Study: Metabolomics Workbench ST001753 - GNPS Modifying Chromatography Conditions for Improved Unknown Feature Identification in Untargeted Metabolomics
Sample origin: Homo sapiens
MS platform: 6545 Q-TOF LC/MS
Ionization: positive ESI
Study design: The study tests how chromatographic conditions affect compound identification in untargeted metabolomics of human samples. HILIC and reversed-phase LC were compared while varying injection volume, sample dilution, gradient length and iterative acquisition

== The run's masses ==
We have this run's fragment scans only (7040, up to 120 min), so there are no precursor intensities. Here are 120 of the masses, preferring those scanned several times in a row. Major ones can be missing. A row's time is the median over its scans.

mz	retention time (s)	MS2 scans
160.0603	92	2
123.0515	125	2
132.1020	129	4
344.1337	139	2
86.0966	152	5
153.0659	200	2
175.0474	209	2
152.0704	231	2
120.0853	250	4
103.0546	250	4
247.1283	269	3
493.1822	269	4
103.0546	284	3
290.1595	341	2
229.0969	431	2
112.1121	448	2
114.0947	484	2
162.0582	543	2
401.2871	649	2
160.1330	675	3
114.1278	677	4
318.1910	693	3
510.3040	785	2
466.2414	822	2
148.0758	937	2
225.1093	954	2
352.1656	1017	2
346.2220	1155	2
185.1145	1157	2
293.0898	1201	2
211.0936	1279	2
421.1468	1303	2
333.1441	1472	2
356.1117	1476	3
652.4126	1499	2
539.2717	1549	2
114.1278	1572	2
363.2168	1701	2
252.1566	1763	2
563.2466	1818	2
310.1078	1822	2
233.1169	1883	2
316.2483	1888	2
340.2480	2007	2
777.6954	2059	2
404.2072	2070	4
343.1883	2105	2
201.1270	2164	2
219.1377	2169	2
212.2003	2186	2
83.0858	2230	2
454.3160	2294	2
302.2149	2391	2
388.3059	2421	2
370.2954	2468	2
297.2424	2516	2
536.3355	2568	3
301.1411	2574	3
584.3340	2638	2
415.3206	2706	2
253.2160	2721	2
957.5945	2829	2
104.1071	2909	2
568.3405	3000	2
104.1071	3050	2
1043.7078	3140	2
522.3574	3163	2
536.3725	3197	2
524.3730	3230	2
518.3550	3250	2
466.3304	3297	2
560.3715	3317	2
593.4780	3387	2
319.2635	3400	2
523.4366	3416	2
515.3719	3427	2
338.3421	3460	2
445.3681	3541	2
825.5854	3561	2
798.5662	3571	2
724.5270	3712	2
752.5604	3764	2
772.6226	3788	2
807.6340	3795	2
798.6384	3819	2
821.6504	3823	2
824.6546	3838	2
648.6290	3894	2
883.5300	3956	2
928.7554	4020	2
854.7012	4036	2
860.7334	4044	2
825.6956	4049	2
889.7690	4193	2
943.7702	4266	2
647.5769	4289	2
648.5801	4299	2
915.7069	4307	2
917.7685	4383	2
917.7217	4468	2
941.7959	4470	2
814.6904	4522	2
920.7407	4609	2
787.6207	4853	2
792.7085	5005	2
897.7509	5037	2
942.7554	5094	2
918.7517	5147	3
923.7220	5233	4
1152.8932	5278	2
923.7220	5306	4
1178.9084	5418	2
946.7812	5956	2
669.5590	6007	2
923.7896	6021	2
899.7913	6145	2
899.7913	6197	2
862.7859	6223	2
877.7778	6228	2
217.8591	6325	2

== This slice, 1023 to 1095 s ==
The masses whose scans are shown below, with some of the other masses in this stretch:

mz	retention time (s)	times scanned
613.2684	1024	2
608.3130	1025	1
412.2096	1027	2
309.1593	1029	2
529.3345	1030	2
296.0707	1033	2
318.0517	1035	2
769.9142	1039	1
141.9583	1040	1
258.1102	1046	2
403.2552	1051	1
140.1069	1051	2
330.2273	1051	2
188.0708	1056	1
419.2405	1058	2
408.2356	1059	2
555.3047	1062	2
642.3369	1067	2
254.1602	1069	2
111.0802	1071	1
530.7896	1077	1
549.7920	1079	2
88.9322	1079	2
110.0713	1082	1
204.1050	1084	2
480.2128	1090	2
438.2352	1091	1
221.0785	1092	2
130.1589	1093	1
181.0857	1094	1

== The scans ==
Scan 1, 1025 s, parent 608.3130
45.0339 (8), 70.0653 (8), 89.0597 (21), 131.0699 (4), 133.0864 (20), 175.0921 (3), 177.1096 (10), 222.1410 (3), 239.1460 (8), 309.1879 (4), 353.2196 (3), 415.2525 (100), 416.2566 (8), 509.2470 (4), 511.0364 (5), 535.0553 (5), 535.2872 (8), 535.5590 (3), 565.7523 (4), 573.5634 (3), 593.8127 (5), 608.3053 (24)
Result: Low-mass fragments fit 133.0864 C6H13O3+, 89.0597 C4H9O2+, 70.0653 C4H8N+, 45.0339 C2H5O+.

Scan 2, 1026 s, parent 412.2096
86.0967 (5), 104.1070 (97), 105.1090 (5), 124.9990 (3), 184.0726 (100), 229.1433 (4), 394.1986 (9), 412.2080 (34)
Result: Tentatively the lipid LPC 9:1;O (C17H34NO8P, [M+H]+). Estimated probability 0.74.
Annotated peaks:
86.0967: C5H12N+
104.1070: C5H14NO+
184.0726: C5H15NO4P+
229.1433: C12H21O4+
394.1986: C17H33NO7P+
412.2080: C17H35NO8P+ precursor

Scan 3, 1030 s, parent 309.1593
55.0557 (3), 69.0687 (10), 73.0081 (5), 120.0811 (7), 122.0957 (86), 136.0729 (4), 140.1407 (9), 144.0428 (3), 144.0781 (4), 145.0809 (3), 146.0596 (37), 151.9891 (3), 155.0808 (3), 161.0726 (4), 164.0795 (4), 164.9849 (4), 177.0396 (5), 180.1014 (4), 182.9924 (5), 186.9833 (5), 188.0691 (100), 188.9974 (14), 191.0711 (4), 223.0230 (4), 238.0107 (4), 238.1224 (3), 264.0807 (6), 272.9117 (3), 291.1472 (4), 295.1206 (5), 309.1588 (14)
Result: C19H21N2O2+; most likely C19H20N2O2 as [M+H]+. No structure assigned. Estimated probability 0.94.
Annotated peaks:
120.0811: C8H10N+
122.0957: C8H12N+
146.0596: C9H8NO+
180.1014: C10H14NO2+
309.1588: C19H21N2O2+ precursor

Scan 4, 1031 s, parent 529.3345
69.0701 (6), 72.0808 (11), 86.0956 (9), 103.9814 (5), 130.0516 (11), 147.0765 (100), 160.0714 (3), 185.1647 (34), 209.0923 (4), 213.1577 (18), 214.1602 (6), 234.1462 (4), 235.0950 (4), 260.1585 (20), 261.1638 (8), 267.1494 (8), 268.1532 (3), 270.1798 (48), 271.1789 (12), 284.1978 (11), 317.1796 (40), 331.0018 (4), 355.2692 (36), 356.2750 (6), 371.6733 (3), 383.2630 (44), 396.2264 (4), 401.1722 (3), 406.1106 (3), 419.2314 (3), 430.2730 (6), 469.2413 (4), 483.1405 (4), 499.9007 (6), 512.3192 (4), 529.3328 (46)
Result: C24H45N6O7+; most likely C24H44N6O7 as [M+H]+. No structure assigned. Estimated probability 0.88. Likely class: Polypeptides.
Annotated peaks:
69.0701: C5H9+
72.0808: C4H10N+
86.0956: C5H12N+
130.0516: C8H6N2+•
147.0765: C5H11N2O3+
185.1647: C10H21N2O+
267.1494: C17H19N2O+
270.1798: C13H24N3O3+
271.1789: C17H23N2O+
355.2692: C18H35N4O3+
383.2630: C19H35N4O4+
529.3328: C24H45N6O7+ precursor

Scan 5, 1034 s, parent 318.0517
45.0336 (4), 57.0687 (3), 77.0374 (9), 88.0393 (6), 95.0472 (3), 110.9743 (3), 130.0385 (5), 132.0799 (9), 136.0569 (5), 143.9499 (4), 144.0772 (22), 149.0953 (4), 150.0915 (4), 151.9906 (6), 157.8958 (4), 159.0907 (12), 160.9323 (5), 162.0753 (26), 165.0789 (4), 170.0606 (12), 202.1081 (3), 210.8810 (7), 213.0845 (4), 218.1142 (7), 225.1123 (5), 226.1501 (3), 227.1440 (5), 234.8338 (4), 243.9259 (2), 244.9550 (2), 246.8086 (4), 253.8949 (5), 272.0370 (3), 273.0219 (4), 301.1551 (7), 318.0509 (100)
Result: Composition C12H13N3NaO4S+; not identified further. Another ion of the same compound would help confirm this.

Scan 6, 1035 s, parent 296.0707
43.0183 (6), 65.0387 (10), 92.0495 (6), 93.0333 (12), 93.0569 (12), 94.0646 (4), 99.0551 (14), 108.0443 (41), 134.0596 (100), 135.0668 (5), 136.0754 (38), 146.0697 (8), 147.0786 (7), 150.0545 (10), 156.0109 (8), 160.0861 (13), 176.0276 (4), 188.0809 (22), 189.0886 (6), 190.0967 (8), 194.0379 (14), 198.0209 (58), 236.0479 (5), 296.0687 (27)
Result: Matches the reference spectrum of Acetyl-sulfamethoxazole. Formula C12H13N3O4S, ion [M+H]+, structure CC(=O)Nc1ccc(S(=O)(=O)Nc2cc(C)on2)cc1. Class: Benzene and substituted derivatives.
Annotated peaks:
65.0387: C5H5+
92.0495: C6H6N+
93.0333: C6H5O+
93.0569: C6H7N+•
94.0646: C6H8N+
99.0551: C4H7N2O+
108.0443: C6H6NO+
134.0596: C8H8NO+
136.0754: C8H10NO+
150.0545: C8H8NO2+
156.0109: C6H6NO2S+
160.0861: C9H10N3+
176.0276: C8H6N3S+
188.0809: C10H10N3O+
190.0967: C10H12N3O+
194.0379: C8H8N3OS+
198.0209: C8H8NO3S+
236.0479: C10H10N3O2S+
296.0687: C12H14N3O4S+ precursor

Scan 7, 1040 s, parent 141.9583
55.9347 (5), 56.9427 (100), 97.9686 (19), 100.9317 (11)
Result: Reads as inorganic or metal-containing ion. Estimated probability 0.80.

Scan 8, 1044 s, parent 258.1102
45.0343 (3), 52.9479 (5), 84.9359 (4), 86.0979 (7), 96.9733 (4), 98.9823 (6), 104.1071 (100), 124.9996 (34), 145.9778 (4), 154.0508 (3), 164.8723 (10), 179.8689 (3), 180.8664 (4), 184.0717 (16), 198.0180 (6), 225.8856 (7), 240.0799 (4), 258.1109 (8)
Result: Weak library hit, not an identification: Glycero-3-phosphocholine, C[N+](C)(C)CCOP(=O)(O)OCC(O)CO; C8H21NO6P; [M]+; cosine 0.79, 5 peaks. Tentative formulas, best first: C8H21NO6P+ 0.16. Low-mass fragments fit 104.1071 C5H14NO+.

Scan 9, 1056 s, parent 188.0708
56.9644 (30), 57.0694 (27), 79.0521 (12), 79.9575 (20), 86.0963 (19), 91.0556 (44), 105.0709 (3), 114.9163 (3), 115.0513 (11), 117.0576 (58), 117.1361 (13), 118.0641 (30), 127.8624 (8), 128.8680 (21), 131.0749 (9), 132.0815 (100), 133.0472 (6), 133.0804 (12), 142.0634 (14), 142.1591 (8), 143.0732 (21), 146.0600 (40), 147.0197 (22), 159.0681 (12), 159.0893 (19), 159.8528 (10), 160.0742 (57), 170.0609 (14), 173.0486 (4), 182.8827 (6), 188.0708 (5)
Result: Composition C11H10NO2+; not identified further.

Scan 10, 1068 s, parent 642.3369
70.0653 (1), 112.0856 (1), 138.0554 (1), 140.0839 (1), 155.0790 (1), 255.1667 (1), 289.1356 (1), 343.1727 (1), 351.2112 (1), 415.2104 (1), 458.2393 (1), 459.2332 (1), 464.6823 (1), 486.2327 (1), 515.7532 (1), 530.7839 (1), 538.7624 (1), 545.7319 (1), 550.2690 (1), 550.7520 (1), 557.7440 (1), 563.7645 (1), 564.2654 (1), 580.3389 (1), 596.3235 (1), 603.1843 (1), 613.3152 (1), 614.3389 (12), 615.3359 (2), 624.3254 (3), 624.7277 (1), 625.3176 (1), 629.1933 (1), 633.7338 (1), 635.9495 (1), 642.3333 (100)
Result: Losses from the precursor: H2O to 624.3254, CO to 614.3389. Low-mass fragments fit 138.0554 C7H8NO2+, 70.0653 C4H8N+.

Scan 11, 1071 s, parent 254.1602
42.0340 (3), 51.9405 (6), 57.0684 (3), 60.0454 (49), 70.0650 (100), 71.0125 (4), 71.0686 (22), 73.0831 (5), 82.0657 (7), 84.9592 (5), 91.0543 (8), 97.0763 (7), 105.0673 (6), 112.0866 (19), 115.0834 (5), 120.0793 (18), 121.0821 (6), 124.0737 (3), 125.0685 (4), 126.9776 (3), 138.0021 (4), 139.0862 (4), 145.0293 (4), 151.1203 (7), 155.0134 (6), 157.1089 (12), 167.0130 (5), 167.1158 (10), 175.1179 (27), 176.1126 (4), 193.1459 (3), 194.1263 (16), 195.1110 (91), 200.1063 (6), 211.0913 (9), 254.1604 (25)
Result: Ion formula probably C10H24NO6+. The call may need more than this one scan.

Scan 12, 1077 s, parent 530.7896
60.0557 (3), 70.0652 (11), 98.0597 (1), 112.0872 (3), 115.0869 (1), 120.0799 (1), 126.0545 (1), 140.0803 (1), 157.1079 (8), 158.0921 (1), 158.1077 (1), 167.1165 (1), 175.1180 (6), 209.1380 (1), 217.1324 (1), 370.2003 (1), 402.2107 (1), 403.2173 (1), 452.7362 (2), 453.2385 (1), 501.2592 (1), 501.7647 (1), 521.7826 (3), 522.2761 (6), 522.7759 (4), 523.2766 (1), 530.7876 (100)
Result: Low-mass fragments fit 158.0921 C6H12N3O2+, 157.1079 C6H13N4O+, 120.0799 C8H10N+, 115.0869 C5H11N2O+, 70.0652 C4H8N+.

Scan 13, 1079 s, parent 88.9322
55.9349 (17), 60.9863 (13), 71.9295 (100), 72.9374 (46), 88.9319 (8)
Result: Reads as inorganic or metal-containing ion. Estimated probability 0.80.

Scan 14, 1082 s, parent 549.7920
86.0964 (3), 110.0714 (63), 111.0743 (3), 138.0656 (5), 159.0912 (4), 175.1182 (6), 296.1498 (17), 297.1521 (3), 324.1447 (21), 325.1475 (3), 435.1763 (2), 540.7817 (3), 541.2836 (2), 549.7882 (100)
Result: Low-mass fragments fit 159.0912 C10H11N2+, 138.0656 C6H8N3O+.

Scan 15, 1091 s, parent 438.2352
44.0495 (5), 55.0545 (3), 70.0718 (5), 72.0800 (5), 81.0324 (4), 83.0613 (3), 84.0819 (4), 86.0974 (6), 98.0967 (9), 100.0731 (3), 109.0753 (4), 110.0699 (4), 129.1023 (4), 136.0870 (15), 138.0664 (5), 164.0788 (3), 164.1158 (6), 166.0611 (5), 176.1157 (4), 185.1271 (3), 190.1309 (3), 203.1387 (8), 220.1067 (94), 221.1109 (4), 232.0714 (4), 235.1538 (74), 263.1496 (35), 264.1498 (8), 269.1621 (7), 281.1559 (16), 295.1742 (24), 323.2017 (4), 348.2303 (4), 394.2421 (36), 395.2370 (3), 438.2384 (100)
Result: Low-mass fragments fit 98.0967 C6H12N+, 72.0800 C4H10N+.

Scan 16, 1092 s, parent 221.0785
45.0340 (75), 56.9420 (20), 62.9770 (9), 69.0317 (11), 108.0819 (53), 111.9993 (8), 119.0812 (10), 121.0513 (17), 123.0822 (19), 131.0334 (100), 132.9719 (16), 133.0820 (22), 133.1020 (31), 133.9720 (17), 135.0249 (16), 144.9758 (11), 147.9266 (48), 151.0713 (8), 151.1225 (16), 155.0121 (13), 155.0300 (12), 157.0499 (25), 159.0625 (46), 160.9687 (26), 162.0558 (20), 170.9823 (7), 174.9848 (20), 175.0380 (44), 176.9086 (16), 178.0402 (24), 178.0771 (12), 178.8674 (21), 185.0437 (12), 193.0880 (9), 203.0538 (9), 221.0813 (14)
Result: Ion formula probably C10H14NaO4+. Much of the strong signal is not assigned to this ion.

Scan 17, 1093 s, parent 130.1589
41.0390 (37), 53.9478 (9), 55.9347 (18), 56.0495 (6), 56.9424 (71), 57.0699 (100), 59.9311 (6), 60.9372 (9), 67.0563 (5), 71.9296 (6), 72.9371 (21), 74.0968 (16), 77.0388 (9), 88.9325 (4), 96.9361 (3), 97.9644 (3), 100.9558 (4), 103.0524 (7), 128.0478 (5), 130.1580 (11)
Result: Composition C8H20N+; not identified further. A better scan would help confirm this. Estimated probability 0.98.
Annotated peaks:
41.0390: C3H5+
57.0699: C4H9+
74.0968: C4H12N+
130.1580: C8H20N+ precursor

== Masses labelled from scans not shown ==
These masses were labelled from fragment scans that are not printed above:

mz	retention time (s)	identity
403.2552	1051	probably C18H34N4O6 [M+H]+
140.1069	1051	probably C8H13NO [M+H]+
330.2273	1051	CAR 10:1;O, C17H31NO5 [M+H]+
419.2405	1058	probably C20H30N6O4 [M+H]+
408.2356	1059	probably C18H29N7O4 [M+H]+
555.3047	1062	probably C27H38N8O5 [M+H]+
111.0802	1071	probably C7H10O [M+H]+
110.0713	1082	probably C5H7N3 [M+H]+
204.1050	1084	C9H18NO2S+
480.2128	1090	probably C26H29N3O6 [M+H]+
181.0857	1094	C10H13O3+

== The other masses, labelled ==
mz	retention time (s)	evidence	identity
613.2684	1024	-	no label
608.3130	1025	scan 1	no label
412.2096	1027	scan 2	tentatively LPC 9:1;O, C17H34NO8P [M+H]+
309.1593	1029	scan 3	probably C19H20N2O2 [M+H]+
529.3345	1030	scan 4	probably C24H44N6O7 [M+H]+
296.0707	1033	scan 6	putatively Acetyl-sulfamethoxazole, C12H13N3O4S [M+H]+
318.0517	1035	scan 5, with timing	probably [M+Na]+ of the molecule that gives 296.0707 (putatively Acetyl-sulfamethoxazole)
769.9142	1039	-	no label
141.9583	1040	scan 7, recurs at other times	probably an inorganic or metal-containing ion (perhaps background, or a peak's tail)
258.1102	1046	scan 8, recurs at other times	no label (perhaps background, or a peak's tail)
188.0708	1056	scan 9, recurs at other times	probably C11H10NO2+ (perhaps background, or a peak's tail)
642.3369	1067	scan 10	no label
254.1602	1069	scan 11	tentatively C10H24NO6+
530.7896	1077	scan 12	no label
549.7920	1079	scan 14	no label
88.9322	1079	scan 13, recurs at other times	probably an inorganic or metal-containing ion (perhaps background, or a peak's tail)
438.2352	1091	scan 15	no label
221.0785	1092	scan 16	tentatively C10H14NaO4+ (the spectrum may be mixed)
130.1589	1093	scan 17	probably C8H20N+

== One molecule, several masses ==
- At 1033 s, 2 masses probably come from one molecule, putatively Acetyl-sulfamethoxazole (C12H13N3O4S): 296.0707 [M+H]+ and 318.0517 [M+Na]+.